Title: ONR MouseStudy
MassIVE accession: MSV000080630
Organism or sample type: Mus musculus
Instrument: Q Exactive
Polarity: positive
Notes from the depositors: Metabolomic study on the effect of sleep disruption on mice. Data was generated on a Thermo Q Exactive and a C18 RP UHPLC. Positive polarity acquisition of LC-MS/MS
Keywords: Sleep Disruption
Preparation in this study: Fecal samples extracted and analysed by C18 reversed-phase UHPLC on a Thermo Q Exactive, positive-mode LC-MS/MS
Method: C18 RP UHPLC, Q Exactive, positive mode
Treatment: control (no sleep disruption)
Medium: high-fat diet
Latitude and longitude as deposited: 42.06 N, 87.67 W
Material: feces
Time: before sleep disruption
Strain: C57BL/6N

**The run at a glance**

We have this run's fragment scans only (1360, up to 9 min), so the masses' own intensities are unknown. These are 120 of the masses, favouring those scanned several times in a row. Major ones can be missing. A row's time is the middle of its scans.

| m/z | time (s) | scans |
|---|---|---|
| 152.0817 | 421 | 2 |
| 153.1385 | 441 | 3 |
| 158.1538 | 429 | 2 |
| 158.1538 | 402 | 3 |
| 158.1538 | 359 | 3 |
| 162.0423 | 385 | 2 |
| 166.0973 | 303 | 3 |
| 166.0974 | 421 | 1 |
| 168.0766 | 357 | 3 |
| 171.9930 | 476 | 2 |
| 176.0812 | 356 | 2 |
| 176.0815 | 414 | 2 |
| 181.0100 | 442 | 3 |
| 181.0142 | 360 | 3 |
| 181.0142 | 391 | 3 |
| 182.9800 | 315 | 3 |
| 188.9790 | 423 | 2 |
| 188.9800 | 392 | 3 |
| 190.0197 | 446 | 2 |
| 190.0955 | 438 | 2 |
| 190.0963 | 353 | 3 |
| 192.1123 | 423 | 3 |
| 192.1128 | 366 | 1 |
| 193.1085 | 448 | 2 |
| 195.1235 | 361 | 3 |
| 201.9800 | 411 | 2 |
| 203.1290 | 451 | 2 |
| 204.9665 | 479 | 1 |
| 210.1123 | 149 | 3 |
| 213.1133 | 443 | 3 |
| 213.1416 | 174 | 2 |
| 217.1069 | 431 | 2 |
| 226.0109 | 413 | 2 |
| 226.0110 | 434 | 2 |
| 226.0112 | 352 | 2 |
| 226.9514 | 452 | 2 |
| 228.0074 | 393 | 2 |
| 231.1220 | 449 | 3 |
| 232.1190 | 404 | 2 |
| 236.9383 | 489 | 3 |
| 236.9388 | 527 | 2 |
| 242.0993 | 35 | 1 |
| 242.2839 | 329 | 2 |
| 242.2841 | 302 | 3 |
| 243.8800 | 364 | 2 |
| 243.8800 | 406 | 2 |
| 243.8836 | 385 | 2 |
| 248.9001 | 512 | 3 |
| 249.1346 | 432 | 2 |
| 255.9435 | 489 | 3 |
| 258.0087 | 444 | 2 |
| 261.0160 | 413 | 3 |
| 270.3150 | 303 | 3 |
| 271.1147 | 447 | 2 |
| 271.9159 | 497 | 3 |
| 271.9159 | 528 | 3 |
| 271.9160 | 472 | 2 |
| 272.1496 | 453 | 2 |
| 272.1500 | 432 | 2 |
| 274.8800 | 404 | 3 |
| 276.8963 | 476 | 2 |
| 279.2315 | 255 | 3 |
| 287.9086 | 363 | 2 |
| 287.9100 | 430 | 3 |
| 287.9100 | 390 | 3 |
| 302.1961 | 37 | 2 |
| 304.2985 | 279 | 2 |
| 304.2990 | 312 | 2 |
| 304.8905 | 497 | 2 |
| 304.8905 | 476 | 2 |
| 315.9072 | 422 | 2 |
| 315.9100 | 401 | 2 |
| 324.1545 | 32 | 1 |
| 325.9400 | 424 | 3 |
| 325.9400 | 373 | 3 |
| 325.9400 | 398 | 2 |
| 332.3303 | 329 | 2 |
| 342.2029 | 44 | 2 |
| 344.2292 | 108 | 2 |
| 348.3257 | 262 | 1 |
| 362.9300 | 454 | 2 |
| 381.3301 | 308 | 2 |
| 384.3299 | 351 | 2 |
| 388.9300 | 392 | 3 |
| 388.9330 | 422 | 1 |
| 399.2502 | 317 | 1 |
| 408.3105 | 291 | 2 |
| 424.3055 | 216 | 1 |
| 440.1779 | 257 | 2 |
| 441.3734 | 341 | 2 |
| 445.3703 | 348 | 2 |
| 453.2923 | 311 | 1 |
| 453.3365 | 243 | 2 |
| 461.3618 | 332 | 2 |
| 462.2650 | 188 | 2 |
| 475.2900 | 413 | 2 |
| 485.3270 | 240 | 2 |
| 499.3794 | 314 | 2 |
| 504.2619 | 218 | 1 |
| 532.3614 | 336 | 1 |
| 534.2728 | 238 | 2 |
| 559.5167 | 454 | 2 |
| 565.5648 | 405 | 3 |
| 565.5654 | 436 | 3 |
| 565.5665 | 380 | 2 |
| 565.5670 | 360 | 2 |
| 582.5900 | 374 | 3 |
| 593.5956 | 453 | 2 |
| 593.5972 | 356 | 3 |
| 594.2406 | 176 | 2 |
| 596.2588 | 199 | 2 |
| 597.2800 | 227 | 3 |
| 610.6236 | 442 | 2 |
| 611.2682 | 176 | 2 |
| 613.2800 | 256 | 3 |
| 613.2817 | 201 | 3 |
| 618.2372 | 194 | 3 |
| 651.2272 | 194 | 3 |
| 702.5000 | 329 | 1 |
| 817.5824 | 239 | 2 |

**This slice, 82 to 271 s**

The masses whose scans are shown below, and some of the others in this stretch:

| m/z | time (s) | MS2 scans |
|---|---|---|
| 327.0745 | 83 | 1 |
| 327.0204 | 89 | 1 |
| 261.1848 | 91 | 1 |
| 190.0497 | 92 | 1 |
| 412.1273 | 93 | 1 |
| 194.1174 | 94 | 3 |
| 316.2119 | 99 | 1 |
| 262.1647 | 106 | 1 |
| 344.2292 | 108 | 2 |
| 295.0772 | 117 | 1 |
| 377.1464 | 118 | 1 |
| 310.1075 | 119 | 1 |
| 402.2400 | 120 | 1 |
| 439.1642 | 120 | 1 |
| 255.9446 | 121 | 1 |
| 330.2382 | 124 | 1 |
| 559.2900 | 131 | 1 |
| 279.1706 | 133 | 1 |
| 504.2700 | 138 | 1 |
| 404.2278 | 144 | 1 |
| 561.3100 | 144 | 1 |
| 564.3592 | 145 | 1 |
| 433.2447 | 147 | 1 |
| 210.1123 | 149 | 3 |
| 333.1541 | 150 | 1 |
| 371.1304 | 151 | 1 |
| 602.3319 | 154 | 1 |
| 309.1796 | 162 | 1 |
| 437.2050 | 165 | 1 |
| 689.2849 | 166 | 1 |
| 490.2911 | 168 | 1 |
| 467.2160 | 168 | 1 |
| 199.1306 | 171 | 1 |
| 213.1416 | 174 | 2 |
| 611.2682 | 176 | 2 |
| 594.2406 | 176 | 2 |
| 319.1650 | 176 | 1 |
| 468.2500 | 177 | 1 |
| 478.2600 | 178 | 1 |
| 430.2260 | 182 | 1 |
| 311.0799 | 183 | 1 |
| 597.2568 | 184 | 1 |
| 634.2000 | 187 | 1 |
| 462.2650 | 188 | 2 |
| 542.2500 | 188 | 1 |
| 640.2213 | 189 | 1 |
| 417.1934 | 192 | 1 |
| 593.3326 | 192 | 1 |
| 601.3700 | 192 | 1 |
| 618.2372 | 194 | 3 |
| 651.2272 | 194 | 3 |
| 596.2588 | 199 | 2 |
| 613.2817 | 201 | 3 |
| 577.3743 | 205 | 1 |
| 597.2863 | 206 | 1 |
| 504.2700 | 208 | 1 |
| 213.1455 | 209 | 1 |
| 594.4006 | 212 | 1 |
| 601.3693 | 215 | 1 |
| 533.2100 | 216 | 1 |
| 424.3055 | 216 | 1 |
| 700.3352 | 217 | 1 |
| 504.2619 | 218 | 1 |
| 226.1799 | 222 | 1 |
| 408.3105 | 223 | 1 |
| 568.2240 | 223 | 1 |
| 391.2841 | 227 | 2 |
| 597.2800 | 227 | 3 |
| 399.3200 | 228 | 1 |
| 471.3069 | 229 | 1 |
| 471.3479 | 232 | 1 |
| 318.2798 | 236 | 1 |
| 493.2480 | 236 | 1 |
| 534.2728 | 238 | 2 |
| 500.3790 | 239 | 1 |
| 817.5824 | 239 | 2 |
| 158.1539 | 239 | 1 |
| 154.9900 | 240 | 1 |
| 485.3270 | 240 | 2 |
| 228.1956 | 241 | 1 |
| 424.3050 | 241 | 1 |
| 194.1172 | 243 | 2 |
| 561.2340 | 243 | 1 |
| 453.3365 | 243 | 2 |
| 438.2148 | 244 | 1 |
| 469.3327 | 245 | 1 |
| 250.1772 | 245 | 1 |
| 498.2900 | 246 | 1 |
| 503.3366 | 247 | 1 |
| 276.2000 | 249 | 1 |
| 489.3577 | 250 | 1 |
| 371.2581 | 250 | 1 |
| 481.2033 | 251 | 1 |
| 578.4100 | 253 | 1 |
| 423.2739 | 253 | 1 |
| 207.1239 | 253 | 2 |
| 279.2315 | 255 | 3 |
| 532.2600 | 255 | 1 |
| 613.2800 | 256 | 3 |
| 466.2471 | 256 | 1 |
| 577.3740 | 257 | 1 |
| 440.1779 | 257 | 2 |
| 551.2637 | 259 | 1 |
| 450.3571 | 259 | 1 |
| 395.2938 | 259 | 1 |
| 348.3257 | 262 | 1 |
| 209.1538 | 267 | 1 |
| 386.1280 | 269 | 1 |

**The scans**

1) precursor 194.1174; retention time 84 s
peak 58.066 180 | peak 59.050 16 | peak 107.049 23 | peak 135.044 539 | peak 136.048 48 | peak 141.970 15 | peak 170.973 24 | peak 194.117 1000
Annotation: Ion C11H16NO2+, likely [M]+ of C11H16NO2; structure open. (p = 0.87).
Possible structures for C11H16NO2 [M]+ (probability):
(4-carboxyphenyl)methyl-trimethylazanium, C[N+](C)(C)Cc1ccc(C(=O)O)cc1, p=0.57
(3-carboxyphenyl)methyl-trimethylazanium, C[N+](C)(C)Cc1cccc(C(=O)O)c1, p=0.06
none of these, p=0.37
Assigned peaks:
194.117 precursor
135.044 C8H7O2+ (loss of C3H9N)
107.049 C7H7O+ (loss of C4H9NO)
58.066 C3H8N+

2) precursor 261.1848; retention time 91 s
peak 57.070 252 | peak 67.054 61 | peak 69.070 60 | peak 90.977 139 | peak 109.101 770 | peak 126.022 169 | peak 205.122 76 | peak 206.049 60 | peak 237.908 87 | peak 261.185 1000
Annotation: Tentative composition C17H25O2+. (p = 0.67).
Assigned peaks:
261.185 precursor
205.122 C13H17O2+ (loss of C4H8)
109.101 C8H13+
69.070 C5H9+
67.054 C5H7+
57.070 C4H9+

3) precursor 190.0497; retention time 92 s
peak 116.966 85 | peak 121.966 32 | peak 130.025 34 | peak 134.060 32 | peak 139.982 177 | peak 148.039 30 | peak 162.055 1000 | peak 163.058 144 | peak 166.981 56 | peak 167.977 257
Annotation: Tentatively Kynurenic acid, O=C(O)c1cc(=O)c2ccccc2[nH]1 (C10H7NO3, [M+H]+). (p = 0.68). Class: Quinolines and derivatives.
Possible structures for C10H7NO3 [M+H]+ (probability):
Kynurenic acid, O=C(O)c1cc(=O)c2ccccc2[nH]1, p=0.68
none of these, p=0.32
Assigned peaks:
162.055 C9H8NO2+ (loss of CO)

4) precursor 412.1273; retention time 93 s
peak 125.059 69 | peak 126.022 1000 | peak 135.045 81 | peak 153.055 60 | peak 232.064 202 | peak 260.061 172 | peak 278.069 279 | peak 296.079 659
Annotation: Losses from the precursor: C6H12O6 to 232.064. Ranked ion formulas (unconfirmed): C15H26NO10S+, score 0.34.

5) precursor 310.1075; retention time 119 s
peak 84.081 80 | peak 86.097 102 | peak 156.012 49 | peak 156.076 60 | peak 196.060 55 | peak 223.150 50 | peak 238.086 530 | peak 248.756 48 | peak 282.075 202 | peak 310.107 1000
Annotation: Ion C18H16NO4+, likely [M+H]+ of C18H15NO4; structure open. (p = 0.88).
Possible structures for C18H15NO4 [M+H]+ (probability):
ethyl 4-(1,3-dioxo-4H-isoquinolin-2-yl)benzoate, CCOC(=O)c1ccc(N2C(=O)Cc3ccccc3C2=O)cc1, p=0.17
none of these, p=0.83
Assigned peaks:
310.107 precursor
282.075 C16H12NO4+ (loss of C2H4)
238.086 C15H12NO2+ (loss of C3H4O2)
196.060 C9H10NO4+

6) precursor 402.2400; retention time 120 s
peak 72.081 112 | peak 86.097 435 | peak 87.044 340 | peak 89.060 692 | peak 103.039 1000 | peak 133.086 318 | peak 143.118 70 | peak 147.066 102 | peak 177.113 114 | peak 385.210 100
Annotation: By mass alone: 103.039 C4H7O3+, 89.060 C4H9O2+, 87.044 C4H7O2+, 86.097 C5H12N+, 72.081 C4H10N+. Possible markers: 89.060 (polyethylene glycol unit), 86.097 (leucine or isoleucine immonium). Ranked ion formulas (unconfirmed): C19H36N3O4S+, score 0.25.

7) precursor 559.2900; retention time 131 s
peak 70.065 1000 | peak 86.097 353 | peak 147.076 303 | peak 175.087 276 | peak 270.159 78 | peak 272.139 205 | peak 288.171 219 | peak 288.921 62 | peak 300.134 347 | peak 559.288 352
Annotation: By mass alone: 86.097 C5H12N+, 70.065 C4H8N+. Possible markers: 86.097 (leucine or isoleucine immonium), 70.065 (proline immonium).

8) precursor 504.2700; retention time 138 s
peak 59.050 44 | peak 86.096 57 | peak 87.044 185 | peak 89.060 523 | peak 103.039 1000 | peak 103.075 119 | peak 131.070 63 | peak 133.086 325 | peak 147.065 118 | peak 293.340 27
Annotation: By mass alone: 103.039 C4H7O3+, 89.060 C4H9O2+, 87.044 C4H7O2+, 86.096 C5H12N+. Possible markers: 89.060 (polyethylene glycol unit). Ranked ion formulas (unconfirmed): C26H38N3O7+, score 0.08.

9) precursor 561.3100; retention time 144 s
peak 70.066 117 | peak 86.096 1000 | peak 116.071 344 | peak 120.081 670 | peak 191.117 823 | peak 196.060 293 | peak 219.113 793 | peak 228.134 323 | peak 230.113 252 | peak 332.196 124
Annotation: By mass alone: 120.081 C8H10N+, 116.071 C5H10NO2+, 86.096 C5H12N+, 70.066 C4H8N+. Possible markers: 120.081 (phenylalanine immonium), 86.096 (leucine or isoleucine immonium).

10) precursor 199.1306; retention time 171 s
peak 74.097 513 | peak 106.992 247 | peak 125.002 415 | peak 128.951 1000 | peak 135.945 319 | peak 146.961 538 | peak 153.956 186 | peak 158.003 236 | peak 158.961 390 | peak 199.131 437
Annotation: By mass alone: 74.097 C4H12N+.

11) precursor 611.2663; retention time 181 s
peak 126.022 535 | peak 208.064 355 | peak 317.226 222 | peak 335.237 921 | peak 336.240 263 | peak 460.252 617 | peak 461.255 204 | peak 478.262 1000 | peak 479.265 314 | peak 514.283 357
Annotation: Ion C26H47N2O10S2+, likely [M+NH4]+ of C26H43NO10S2; structure open. (p = 0.84). Class: Steroids and steroid derivatives.
Assigned peaks:
514.283 C26H44NO7S+ (loss of H3NO3S)
208.064 C7H14NO4S+
126.022 C2H8NO3S+

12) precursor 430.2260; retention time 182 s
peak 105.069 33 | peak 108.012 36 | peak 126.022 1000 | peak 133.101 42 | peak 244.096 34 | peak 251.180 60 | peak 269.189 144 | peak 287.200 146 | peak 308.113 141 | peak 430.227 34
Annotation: Tentative composition C21H36NO6S+. (p = 0.59).
Assigned peaks:
430.227 precursor
287.200 C19H27O2+
269.189 C19H25O+
251.180 C19H23+
133.101 C10H13+
126.022 C2H8NO3S+

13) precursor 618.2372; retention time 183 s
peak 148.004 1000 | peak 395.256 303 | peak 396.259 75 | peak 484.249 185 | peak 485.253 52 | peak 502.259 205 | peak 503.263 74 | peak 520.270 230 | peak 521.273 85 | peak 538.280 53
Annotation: Tentatively 3-Sulfocholyltaurine, CC(CCC(=O)NCCS(=O)(=O)O)C1CCC2C3C(O)CC4CC(OS(=O)(=O)O)CCC4(C)C3CC(O)C12C or a related isomer (C26H45NO10S2, [M+Na]+). (p = 0.52). Class: Steroids and steroid derivatives.
Possible structures for C26H45NO10S2 [M+Na]+ (probability):
3-Sulfocholyltaurine, CC(CCC(=O)NCCS(=O)(=O)O)C1CCC2C3C(O)CC4CC(OS(=O)(=O)O)CCC4(C)C3CC(O)C12C, p=0.14
CC(CCC(=O)NCCS(=O)(=O)O)C1CCC2C3C(OS(=O)(=O)O)CC4CC(O)CCC4(C)C3CC(O)C12C, p=0.09
CC(CCC(=O)NCCS(=O)(=O)O)C1CCC2C3C(OS(=O)(=O)O)C(O)C4CC(O)CCC4(C)C3CCC12C, p=0.07
none of these, p=0.70
Assigned peaks:
538.280 C26H45NNaO7S+ (loss of SO3)
520.270 C26H43NNaO6S+ (loss of H2O4S)

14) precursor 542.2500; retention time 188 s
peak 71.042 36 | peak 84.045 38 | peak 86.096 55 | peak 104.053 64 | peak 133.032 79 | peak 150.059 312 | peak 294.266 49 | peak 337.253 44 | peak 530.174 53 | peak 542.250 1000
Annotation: By mass alone: 86.096 C5H12N+, 84.045 C4H6NO+. Possible markers: 86.096 (leucine or isoleucine immonium).

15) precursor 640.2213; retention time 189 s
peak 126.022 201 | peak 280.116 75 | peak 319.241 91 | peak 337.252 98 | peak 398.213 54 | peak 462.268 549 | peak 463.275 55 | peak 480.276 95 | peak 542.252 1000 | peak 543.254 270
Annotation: Elutes with scan 13, and the two masses fit one molecule, C26H45NO10S2, as [M+Na]+ there and [M+2Na-H]+ here. Without that clue: Ranked ion formulas (unconfirmed): C28H43NNaO10S2+, score 0.12.

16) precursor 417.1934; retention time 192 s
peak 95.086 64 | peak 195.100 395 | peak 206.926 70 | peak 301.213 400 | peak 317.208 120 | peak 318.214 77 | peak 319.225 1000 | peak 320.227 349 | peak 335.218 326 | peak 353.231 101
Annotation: Tentative composition C18H34NaO7S+. (p = 0.66).
Possible structures for C18H34O7S [M+Na]+ (probability):
8-(3-octyloxiran-2-yl)-8-sulfooctaneperoxoic acid, CCCCCCCCC1OC1C(CCCCCCC(=O)OO)S(=O)(=O)O, p=0.08
9-(3-heptyloxiran-2-yl)-9-sulfononaneperoxoic acid, CCCCCCCC1OC1C(CCCCCCCC(=O)OO)S(=O)(=O)O, p=0.07
10-hydroxy-11-(3-pentyloxiran-2-yl)-9-sulfoundecanoic acid, CCCCCC1OC1CC(O)C(CCCCCCCC(=O)O)S(=O)(=O)O, p=0.06
none of these, p=0.79
Assigned peaks:
353.231 C18H34NaO5+ (loss of O2S)
335.218 C18H32NaO4+ (loss of H2O3S)
319.225 C18H32NaO3+ (loss of H2O4S)
195.100 C9H16NaO3+
95.086 C7H11+

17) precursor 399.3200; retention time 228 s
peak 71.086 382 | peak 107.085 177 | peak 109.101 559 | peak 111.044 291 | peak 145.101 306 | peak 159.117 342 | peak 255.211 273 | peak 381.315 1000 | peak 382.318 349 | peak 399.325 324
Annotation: Ion C22H43N2O4+, likely [M+H]+ of C22H42N2O4; structure open. A better scan would help confirm this. (p = 0.78).
Assigned peaks:
399.325 precursor
255.211 C19H27+
159.117 C12H15+
145.101 C11H13+
111.044 C6H7O2+
109.101 C8H13+
107.085 C8H11+
71.086 C5H11+

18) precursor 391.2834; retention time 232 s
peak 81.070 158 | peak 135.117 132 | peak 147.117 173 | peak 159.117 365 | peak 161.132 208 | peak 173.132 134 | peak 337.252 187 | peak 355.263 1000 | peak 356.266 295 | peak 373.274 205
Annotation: Ion C24H39O4+, likely [M+H]+ of C24H38O4; structure open. (p = 0.81). Class: Steroids and steroid derivatives.
Possible structures for C24H38O4 [M+H]+ (probability):
3beta,6beta-Dihydroxychol-4-en-24-oic Acid, CC(CCC(=O)O)C1CCC2C3CC(O)C4=CC(O)CCC4(C)C3CCC12C, p=0.06
3beta,7beta-Dihydroxychol-5-en-24-oic Acid, CC(CCC(=O)O)C1CCC2C3C(O)C=C4CC(O)CCC4(C)C3CCC12C, p=0.06
none of these, p=0.88
Assigned peaks:
373.274 C24H37O3+ (loss of H2O)
355.263 C24H35O2+ (loss of 2 H2O)
337.252 C24H33O+ (loss of 3 H2O)
173.132 C13H17+
161.132 C12H17+
159.117 C12H15+
147.117 C11H15+
135.117 C10H15+
81.070 C6H9+

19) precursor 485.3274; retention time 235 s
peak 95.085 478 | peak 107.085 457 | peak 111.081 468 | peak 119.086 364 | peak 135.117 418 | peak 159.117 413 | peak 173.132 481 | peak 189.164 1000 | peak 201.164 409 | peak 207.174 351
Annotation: The ion is C30H45O5+. (p = 1.00).
Assigned peaks:
207.174 C14H23O+
201.164 C15H21+
189.164 C14H21+
173.132 C13H17+
159.117 C12H15+
135.117 C10H15+
119.086 C9H11+
111.081 C7H11O+
107.085 C8H11+
95.085 C7H11+

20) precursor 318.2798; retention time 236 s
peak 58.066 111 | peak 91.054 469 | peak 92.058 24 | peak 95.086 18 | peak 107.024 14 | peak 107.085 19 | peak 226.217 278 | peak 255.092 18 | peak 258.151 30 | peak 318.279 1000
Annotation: Ion C21H36NO+, likely [M]+ of C21H36NO; structure open. (p = 0.94). Class: Benzene and substituted derivatives.
Possible structures for C21H36NO [M]+ (probability):
CC(=O)CCCCCCCCCC[N+](C)(C)Cc1ccccc1 (in silico), p=0.23
none of these, p=0.77
Assigned peaks:
318.279 precursor
226.217 C14H28NO+ (loss of C7H8)
107.085 C8H11+
91.054 C7H7+
58.066 C3H8N+

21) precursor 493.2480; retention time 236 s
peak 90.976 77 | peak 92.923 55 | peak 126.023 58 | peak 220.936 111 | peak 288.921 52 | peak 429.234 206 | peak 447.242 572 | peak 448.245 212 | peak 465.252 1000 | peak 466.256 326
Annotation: Losses from the precursor: CO to 465.252, CH2O2 to 447.242, CH2O2 + H2O to 429.234.

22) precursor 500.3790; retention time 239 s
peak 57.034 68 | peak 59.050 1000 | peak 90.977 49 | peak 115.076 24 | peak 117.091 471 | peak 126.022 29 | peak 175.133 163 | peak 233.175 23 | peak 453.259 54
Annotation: [M+NH4]+ of C24H50O9, probably PPG (8), CC(O)COC(C)COC(C)COC(C)COC(C)COC(C)COC(C)COC(C)CO. (p = 0.71).
Possible structures for C24H50O9 [M+NH4]+ (probability):
PPG (8), CC(O)COC(C)COC(C)COC(C)COC(C)COC(C)COC(C)COC(C)CO, p=0.71
CC(O)COC(C)COC(C)COC(C)COCC(C)OCC(C)OCC(C)OCC(C)O, p=0.06
none of these, p=0.23
Assigned peaks:
175.133 C9H19O3+
117.091 C6H13O2+
59.050 C3H7O+
57.034 C3H5O+

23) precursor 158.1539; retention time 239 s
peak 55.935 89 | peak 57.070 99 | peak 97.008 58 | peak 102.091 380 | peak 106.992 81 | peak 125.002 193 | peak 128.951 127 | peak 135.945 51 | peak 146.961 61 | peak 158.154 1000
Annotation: Ion C9H20NO+, likely [M+H]+ of C9H19NO; structure open.

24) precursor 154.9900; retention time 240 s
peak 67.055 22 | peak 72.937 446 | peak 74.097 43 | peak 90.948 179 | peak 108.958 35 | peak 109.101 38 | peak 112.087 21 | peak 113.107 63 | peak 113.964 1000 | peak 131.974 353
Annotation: Reads as inorganic or metal-containing ion. (p = 0.80)

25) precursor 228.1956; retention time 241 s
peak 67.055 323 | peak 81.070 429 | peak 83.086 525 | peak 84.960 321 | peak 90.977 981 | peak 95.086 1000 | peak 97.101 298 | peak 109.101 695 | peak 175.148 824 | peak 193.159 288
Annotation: Tentative composition C13H26NO2+. (p = 0.78).
Assigned peaks:
193.159 C13H21O+ (loss of H2O + NH3)
175.148 C13H19+ (loss of 2 H2O + NH3)
109.101 C8H13+
97.101 C7H13+
95.086 C7H11+
83.086 C6H11+
81.070 C6H9+
67.055 C5H7+

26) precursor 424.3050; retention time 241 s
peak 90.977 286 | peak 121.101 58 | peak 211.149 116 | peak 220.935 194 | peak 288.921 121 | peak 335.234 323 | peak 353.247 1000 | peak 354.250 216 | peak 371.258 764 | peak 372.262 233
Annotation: Tentatively 7-Ketodeoxycholic acid, CC(CCC(=O)O)C1CCC2C3C(=O)CC4CC(O)CCC4(C)C3CC(O)C12C (C24H38O5, [M+NH4]+). (p = 0.53). Class: Steroids and steroid derivatives.
Possible structures for C24H38O5 [M+NH4]+ (probability):
7-Ketodeoxycholic acid, CC(CCC(=O)O)C1CCC2C3C(=O)CC4CC(O)CCC4(C)C3CC(O)C12C, p=0.53
CC(CCC(=O)O)C1CCC2C3C(O)CC4CC(O)CCC4(C)C3C(=O)CC12C, p=0.04
none of these, p=0.43
Assigned peaks:
371.258 C24H35O3+ (loss of 2 H2O + NH3)
353.247 C24H33O2+
335.234 C24H31O+
211.149 C16H19+
121.101 C9H13+

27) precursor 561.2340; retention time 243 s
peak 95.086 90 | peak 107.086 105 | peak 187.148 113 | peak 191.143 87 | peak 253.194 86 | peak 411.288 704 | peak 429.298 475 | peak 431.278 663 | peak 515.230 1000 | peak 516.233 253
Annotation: Losses from the precursor: CH2O2 to 515.230. By mass alone: 107.086 C8H11+, 95.086 C7H11+. Ranked ion formulas (unconfirmed): C30H41O6S2+, score 0.27.

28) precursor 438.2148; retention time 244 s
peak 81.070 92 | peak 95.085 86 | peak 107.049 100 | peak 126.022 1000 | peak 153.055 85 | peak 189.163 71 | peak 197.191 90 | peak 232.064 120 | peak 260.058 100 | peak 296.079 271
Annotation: By mass alone: 95.085 C7H11+, 81.070 C6H9+. Ranked ion formulas (unconfirmed): C19H36NO8S+, score 0.20.

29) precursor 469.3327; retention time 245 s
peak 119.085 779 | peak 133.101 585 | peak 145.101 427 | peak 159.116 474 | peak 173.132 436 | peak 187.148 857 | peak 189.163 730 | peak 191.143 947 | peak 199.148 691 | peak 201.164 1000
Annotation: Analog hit: Asiatic Acid | CC1CCC2(C(=O)O)CCC3(C)C(=CCC4C5(C)CC(O)C(O)C(C)(CO)C5CCC43C)C2C1C | [M+H-H2O]+ | delta -2.0157 | -H2. That gives C30H45O4+. The formula is firmer than the structure.
Assigned peaks:
201.164 C15H21+
199.148 C15H19+
191.143 C13H19O+
189.163 C14H21+
187.148 C14H19+
173.132 C13H17+
159.116 C12H15+
145.101 C11H13+
133.101 C10H13+
119.085 C9H11+

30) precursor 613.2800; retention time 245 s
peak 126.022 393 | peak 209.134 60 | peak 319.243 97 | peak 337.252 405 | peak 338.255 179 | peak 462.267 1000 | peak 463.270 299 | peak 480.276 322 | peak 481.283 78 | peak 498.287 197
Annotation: Tentatively 3-Sulfocholyltaurine, CC(CCC(=O)NCCS(=O)(=O)O)C1CCC2C3C(O)CC4CC(OS(=O)(=O)O)CCC4(C)C3CC(O)C12C or a related isomer (C26H45NO10S2, [M+NH4]+). (p = 0.52).
Possible structures for C26H45NO10S2 [M+NH4]+ (probability):
3-Sulfocholyltaurine, CC(CCC(=O)NCCS(=O)(=O)O)C1CCC2C3C(O)CC4CC(OS(=O)(=O)O)CCC4(C)C3CC(O)C12C, p=0.28
CC(CCC(=O)NCCS(=O)(=O)O)C1CCC2C3C(OS(=O)(=O)O)CC4CC(O)CCC4(C)C3CC(O)C12C, p=0.14
CC(CCC(=O)NCCS(=O)(=O)O)C1CCC2C3C(O)CC4CC(O)CCC4(C)C3CC(OS(=O)(=O)O)C12C (in silico), p=0.03
none of these, p=0.55
Assigned peaks:
481.283 C23H45O8S+
462.267 C22H40NO9+
209.134 C16H17+
126.022 C2H8NO3S+

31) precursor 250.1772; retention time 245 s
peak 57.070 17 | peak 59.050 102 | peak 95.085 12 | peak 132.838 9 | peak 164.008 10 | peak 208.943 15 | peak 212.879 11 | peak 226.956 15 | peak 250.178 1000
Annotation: Tentative composition C13H25NNaO2+. This ion alone may not settle the call. (p = 0.76).
Assigned peaks:
250.178 precursor
95.085 C7H11+
59.050 C3H7O+
57.070 C4H9+

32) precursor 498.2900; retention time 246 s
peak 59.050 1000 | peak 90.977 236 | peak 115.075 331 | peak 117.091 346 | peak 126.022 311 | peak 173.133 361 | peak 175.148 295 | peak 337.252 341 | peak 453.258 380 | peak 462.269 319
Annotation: Tentative composition C26H44NO6S+. (p = 0.70). Class: Steroids and steroid derivatives.
Assigned peaks:
462.269 C26H40NO4S+ (loss of 2 H2O)
337.252 C24H33O+
175.148 C13H19+
173.133 C13H17+
126.022 C2H8NO3S+
117.091 C6H13O2+
115.075 C6H11O2+
59.050 C3H7O+

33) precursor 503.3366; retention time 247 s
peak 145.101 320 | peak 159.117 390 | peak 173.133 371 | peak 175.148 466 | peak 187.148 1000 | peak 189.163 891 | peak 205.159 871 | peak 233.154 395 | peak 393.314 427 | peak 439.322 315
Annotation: Ion C30H47O6+, likely [M+H]+ of C30H46O6; structure open. A better scan would help confirm this. (p = 0.71).
Possible structures for C30H46O6 [M+H]+ (probability):
Medicagenic acid, CC1(C)CCC2(C(=O)O)CCC3(C)C(=CCC4C5(C)CC(O)C(O)C(C)(C(=O)O)C5CCC43C)C2C1, p=0.07
ilexgeninA, CC1CCC2(C(=O)O)CCC3(C)C(=CCC4C5(C)CCC(O)C(C)(C(=O)O)C5CCC43C)C2C1(C)O, p=0.03
16-Hydroxygypsogenic acid, CC1(C)CCC2(C(=O)O)C(O)CC3(C)C(=CCC4C5(C)CCC(O)C(C)(C(=O)O)C5CCC43C)C2C1, p=0.03
none of these, p=0.87
Assigned peaks:
439.322 C29H43O3+ (loss of CH2O2 + H2O)
393.314 C28H41O+
233.154 C15H21O2+
205.159 C14H21O+
189.163 C14H21+
187.148 C14H19+
175.148 C13H19+
173.133 C13H17+
159.117 C12H15+
145.101 C11H13+

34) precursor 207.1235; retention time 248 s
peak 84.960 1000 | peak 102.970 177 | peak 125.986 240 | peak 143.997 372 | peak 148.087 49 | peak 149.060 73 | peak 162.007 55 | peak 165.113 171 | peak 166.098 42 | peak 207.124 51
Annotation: Tentative composition C10H15N4O+. This spectrum alone may not be enough to confirm it. Some main peaks are unassigned, so the spectrum may be mixed.

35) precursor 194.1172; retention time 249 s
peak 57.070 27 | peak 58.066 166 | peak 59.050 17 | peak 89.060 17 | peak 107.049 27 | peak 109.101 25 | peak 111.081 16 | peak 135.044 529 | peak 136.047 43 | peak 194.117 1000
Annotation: Ion C11H16NO2+, likely [M]+ of C11H16NO2; structure open. (p = 0.86).
Possible structures for C11H16NO2 [M]+ (probability):
(4-carboxyphenyl)methyl-trimethylazanium, C[N+](C)(C)Cc1ccc(C(=O)O)cc1, p=0.56
(3-carboxyphenyl)methyl-trimethylazanium, C[N+](C)(C)Cc1cccc(C(=O)O)c1, p=0.06
none of these, p=0.38
Assigned peaks:
194.117 precursor
135.044 C8H7O2+ (loss of C3H9N)
109.101 C8H13+ (loss of C3H3NO2)
107.049 C7H7O+ (loss of C4H9NO)
58.066 C3H8N+
57.070 C4H9+

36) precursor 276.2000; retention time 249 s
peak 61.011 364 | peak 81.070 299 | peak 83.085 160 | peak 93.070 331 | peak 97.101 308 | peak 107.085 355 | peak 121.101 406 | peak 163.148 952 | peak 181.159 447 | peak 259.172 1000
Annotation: Tentative composition C14H30NO2S+. A better scan would help confirm this. (p = 0.72).
Assigned peaks:
259.172 C14H27O2S+ (loss of NH3)
181.159 C12H21O+
163.148 C12H19+
121.101 C9H13+
107.085 C8H11+
97.101 C7H13+
93.070 C7H9+
83.085 C6H11+
81.070 C6H9+
61.011 C2H5S+

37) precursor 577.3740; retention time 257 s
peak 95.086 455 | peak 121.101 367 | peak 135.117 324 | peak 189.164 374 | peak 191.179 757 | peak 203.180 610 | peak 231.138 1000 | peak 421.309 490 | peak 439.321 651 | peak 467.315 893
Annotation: Ion C33H53O8+, likely [M+H]+ of C33H52O8; structure open. (p = 0.94). Class: Prenol lipids.
Assigned peaks:
467.315 C30H43O4+
439.321 C29H43O3+
231.138 C15H19O2+
203.180 C15H23+
191.179 C14H23+
189.164 C14H21+
135.117 C10H15+
121.101 C9H13+
95.086 C7H11+

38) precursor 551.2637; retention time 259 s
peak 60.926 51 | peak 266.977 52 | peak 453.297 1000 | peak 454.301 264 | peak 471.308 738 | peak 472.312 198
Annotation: Ion C27H44NaO8S+, likely [M+Na]+ of C27H44O8S; structure open. (p = 0.92). Class: Steroids and steroid derivatives.
Assigned peaks:
471.308 C27H44NaO5+ (loss of SO3)
453.297 C27H42NaO4+ (loss of H2O4S)

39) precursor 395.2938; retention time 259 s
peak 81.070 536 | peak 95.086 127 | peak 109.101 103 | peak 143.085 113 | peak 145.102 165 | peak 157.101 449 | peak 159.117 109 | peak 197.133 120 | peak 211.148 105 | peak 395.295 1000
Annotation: The ion is C27H39O2+. (p = 1.00). Class: Steroids and steroid derivatives.
Assigned peaks:
395.295 precursor
211.148 C16H19+
197.133 C15H17+
159.117 C12H15+
157.101 C12H13+
145.102 C11H13+
143.085 C11H11+
109.101 C8H13+
95.086 C7H11+
81.070 C6H9+

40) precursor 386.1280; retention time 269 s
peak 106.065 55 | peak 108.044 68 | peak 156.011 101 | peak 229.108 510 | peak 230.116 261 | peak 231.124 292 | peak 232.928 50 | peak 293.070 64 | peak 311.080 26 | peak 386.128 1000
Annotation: Level 3: related to the [M+H]+ ion of Sulfapyrazole, Cc1cc(NS(=O)(=O)c2ccc(N)cc2)n(-c2ccccc2)n1, with +C2H3NO (+57.0215 Da). Likely C18H19N5O3S, observed as [M+H]+. Treat the relationship as a lead only.
Assigned peaks:
386.128 precursor
293.070 C12H13N4O3S+ (loss of C6H7N)
231.124 C12H15N4O+
229.108 C12H13N4O+
156.011 C6H6NO2S+
108.044 C6H6NO+
106.065 C7H8N+

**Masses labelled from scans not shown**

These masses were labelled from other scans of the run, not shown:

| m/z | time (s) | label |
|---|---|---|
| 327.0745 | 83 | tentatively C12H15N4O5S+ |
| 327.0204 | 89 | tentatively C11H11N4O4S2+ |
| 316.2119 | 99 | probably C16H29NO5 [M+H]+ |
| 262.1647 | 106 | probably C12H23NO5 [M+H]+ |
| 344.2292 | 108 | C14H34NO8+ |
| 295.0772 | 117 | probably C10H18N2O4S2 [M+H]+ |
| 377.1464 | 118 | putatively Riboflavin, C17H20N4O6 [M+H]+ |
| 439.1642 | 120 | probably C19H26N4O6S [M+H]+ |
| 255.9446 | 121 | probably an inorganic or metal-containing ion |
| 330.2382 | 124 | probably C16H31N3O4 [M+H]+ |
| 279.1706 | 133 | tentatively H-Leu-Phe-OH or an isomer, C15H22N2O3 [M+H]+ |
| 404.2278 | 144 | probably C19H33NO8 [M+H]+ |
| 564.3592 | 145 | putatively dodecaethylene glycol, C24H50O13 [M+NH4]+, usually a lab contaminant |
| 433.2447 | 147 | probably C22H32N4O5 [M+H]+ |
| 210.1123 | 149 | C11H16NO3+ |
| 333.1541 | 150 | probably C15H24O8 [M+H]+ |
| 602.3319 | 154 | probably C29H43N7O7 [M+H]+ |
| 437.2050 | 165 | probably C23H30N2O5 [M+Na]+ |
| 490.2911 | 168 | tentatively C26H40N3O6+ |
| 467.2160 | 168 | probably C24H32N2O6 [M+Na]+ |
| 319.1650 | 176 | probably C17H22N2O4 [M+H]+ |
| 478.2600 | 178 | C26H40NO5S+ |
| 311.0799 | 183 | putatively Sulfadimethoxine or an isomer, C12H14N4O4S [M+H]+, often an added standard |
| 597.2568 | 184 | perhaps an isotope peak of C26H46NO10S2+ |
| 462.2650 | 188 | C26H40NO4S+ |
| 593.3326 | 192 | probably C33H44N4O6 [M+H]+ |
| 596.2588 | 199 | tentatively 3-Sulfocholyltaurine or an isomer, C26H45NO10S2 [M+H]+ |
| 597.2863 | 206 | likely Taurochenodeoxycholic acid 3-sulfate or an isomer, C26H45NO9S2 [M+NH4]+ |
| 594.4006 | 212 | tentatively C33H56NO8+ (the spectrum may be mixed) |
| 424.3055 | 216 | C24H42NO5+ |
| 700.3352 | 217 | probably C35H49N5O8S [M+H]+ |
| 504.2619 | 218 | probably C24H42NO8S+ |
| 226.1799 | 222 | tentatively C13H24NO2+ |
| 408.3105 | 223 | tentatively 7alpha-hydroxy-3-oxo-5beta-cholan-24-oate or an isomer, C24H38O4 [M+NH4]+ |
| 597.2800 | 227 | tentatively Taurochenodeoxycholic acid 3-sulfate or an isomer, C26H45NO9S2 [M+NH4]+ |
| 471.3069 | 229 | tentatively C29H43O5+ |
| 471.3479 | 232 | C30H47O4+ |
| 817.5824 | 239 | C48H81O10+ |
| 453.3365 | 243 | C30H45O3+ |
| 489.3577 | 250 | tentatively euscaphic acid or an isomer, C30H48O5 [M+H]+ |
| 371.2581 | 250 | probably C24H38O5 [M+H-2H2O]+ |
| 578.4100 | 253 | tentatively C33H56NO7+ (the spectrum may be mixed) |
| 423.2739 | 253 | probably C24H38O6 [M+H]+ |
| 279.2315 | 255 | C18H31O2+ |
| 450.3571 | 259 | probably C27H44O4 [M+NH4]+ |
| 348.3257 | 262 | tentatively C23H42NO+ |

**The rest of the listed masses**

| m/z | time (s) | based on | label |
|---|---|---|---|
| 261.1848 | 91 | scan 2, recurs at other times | tentatively C17H25O2+ (perhaps background, or a peak's tail) |
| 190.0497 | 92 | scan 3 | tentatively Kynurenic acid, C10H7NO3 [M+H]+ |
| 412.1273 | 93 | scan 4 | unlabelled |
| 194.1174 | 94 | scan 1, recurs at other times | probably C11H16NO2 [M]+ (perhaps background, or a peak's tail) |
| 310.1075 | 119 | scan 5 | probably C18H15NO4 [M+H]+ |
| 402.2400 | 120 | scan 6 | unlabelled |
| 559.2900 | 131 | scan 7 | unlabelled |
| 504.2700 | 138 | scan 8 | unlabelled |
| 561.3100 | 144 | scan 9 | unlabelled |
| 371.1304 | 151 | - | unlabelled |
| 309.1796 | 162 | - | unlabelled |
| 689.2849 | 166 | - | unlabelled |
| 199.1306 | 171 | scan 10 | unlabelled |
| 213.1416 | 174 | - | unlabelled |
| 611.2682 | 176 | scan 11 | probably C26H43NO10S2 [M+NH4]+ |
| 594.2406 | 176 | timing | probably [M+H]+ of the molecule that gives 611.2682 (C26H43NO10S2) |
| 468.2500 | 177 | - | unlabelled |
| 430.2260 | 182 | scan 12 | tentatively C21H36NO6S+ |
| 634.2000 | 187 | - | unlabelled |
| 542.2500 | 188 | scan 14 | unlabelled |
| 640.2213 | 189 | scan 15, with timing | probably [M+2Na-H]+ of the molecule that gives 618.2372 (tentatively 3-Sulfocholyltaurine or an isomer) |
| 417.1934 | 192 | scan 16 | tentatively C18H34NaO7S+ |
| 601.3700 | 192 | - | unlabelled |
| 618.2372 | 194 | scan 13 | tentatively 3-Sulfocholyltaurine or an isomer, C26H45NO10S2 [M+Na]+ |
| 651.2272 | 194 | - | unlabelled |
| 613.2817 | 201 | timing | probably [M+NH4]+ of the molecule that gives 596.2588 (tentatively 3-Sulfocholyltaurine or an isomer) |
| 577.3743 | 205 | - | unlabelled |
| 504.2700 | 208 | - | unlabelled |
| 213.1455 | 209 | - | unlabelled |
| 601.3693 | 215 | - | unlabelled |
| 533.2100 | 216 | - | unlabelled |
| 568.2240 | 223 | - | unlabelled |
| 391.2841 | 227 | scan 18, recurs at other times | probably C24H38O4 [M+H]+ (perhaps background, or a peak's tail) |
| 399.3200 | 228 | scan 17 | probably C22H42N2O4 [M+H]+ |
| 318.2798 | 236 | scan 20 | probably C21H36NO [M]+ |
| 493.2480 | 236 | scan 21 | unlabelled |
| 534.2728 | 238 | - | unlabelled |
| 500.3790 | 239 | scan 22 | likely PPG (8), C24H50O9 [M+NH4]+, usually a lab contaminant |
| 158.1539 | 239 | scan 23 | probably C9H19NO [M+H]+ |
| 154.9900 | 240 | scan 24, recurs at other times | probably an inorganic or metal-containing ion (perhaps background, or a peak's tail) |
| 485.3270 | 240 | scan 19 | C30H45O5+ |
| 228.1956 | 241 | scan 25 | tentatively C13H26NO2+ |
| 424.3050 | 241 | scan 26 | tentatively 7-Ketodeoxycholic acid, C24H38O5 [M+NH4]+ |
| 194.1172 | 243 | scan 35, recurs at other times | probably C11H16NO2 [M]+ (perhaps background, or a peak's tail) |
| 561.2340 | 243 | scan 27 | unlabelled |
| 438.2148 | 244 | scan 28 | unlabelled |
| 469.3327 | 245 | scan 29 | C30H45O4+ |
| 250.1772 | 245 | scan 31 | tentatively C13H25NNaO2+ |
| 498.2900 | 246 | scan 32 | tentatively C26H44NO6S+ |
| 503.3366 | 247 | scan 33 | probably C30H46O6 [M+H]+ |
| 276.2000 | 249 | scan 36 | tentatively C14H30NO2S+ |
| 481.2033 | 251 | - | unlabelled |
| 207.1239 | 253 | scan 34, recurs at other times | tentatively C10H15N4O+ (the spectrum may be mixed) (perhaps background, or a peak's tail) |
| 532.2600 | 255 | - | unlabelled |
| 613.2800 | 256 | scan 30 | tentatively 3-Sulfocholyltaurine or an isomer, C26H45NO10S2 [M+NH4]+ |
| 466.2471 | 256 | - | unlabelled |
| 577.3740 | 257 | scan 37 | probably C33H52O8 [M+H]+ |
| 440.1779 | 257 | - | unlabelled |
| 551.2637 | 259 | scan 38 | probably C27H44O8S [M+Na]+ |
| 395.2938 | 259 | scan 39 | C27H39O2+ |
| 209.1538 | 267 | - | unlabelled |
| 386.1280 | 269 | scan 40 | probably C18H19N5O3S [M+H]+ |

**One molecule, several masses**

- At 176 s, 2 masses probably come from one molecule, C26H43NO10S2: 611.2682 [M+NH4]+ and 594.2406 [M+H]+.
- At 194 s, 2 masses probably come from one molecule, tentatively 3-Sulfocholyltaurine or an isomer (C26H45NO10S2): 618.2372 [M+Na]+ and 640.2213 [M+2Na-H]+.
- At 199 s, 2 masses probably come from one molecule, tentatively 3-Sulfocholyltaurine or an isomer (C26H45NO10S2): 596.2588 [M+H]+ and 613.2817 [M+NH4]+.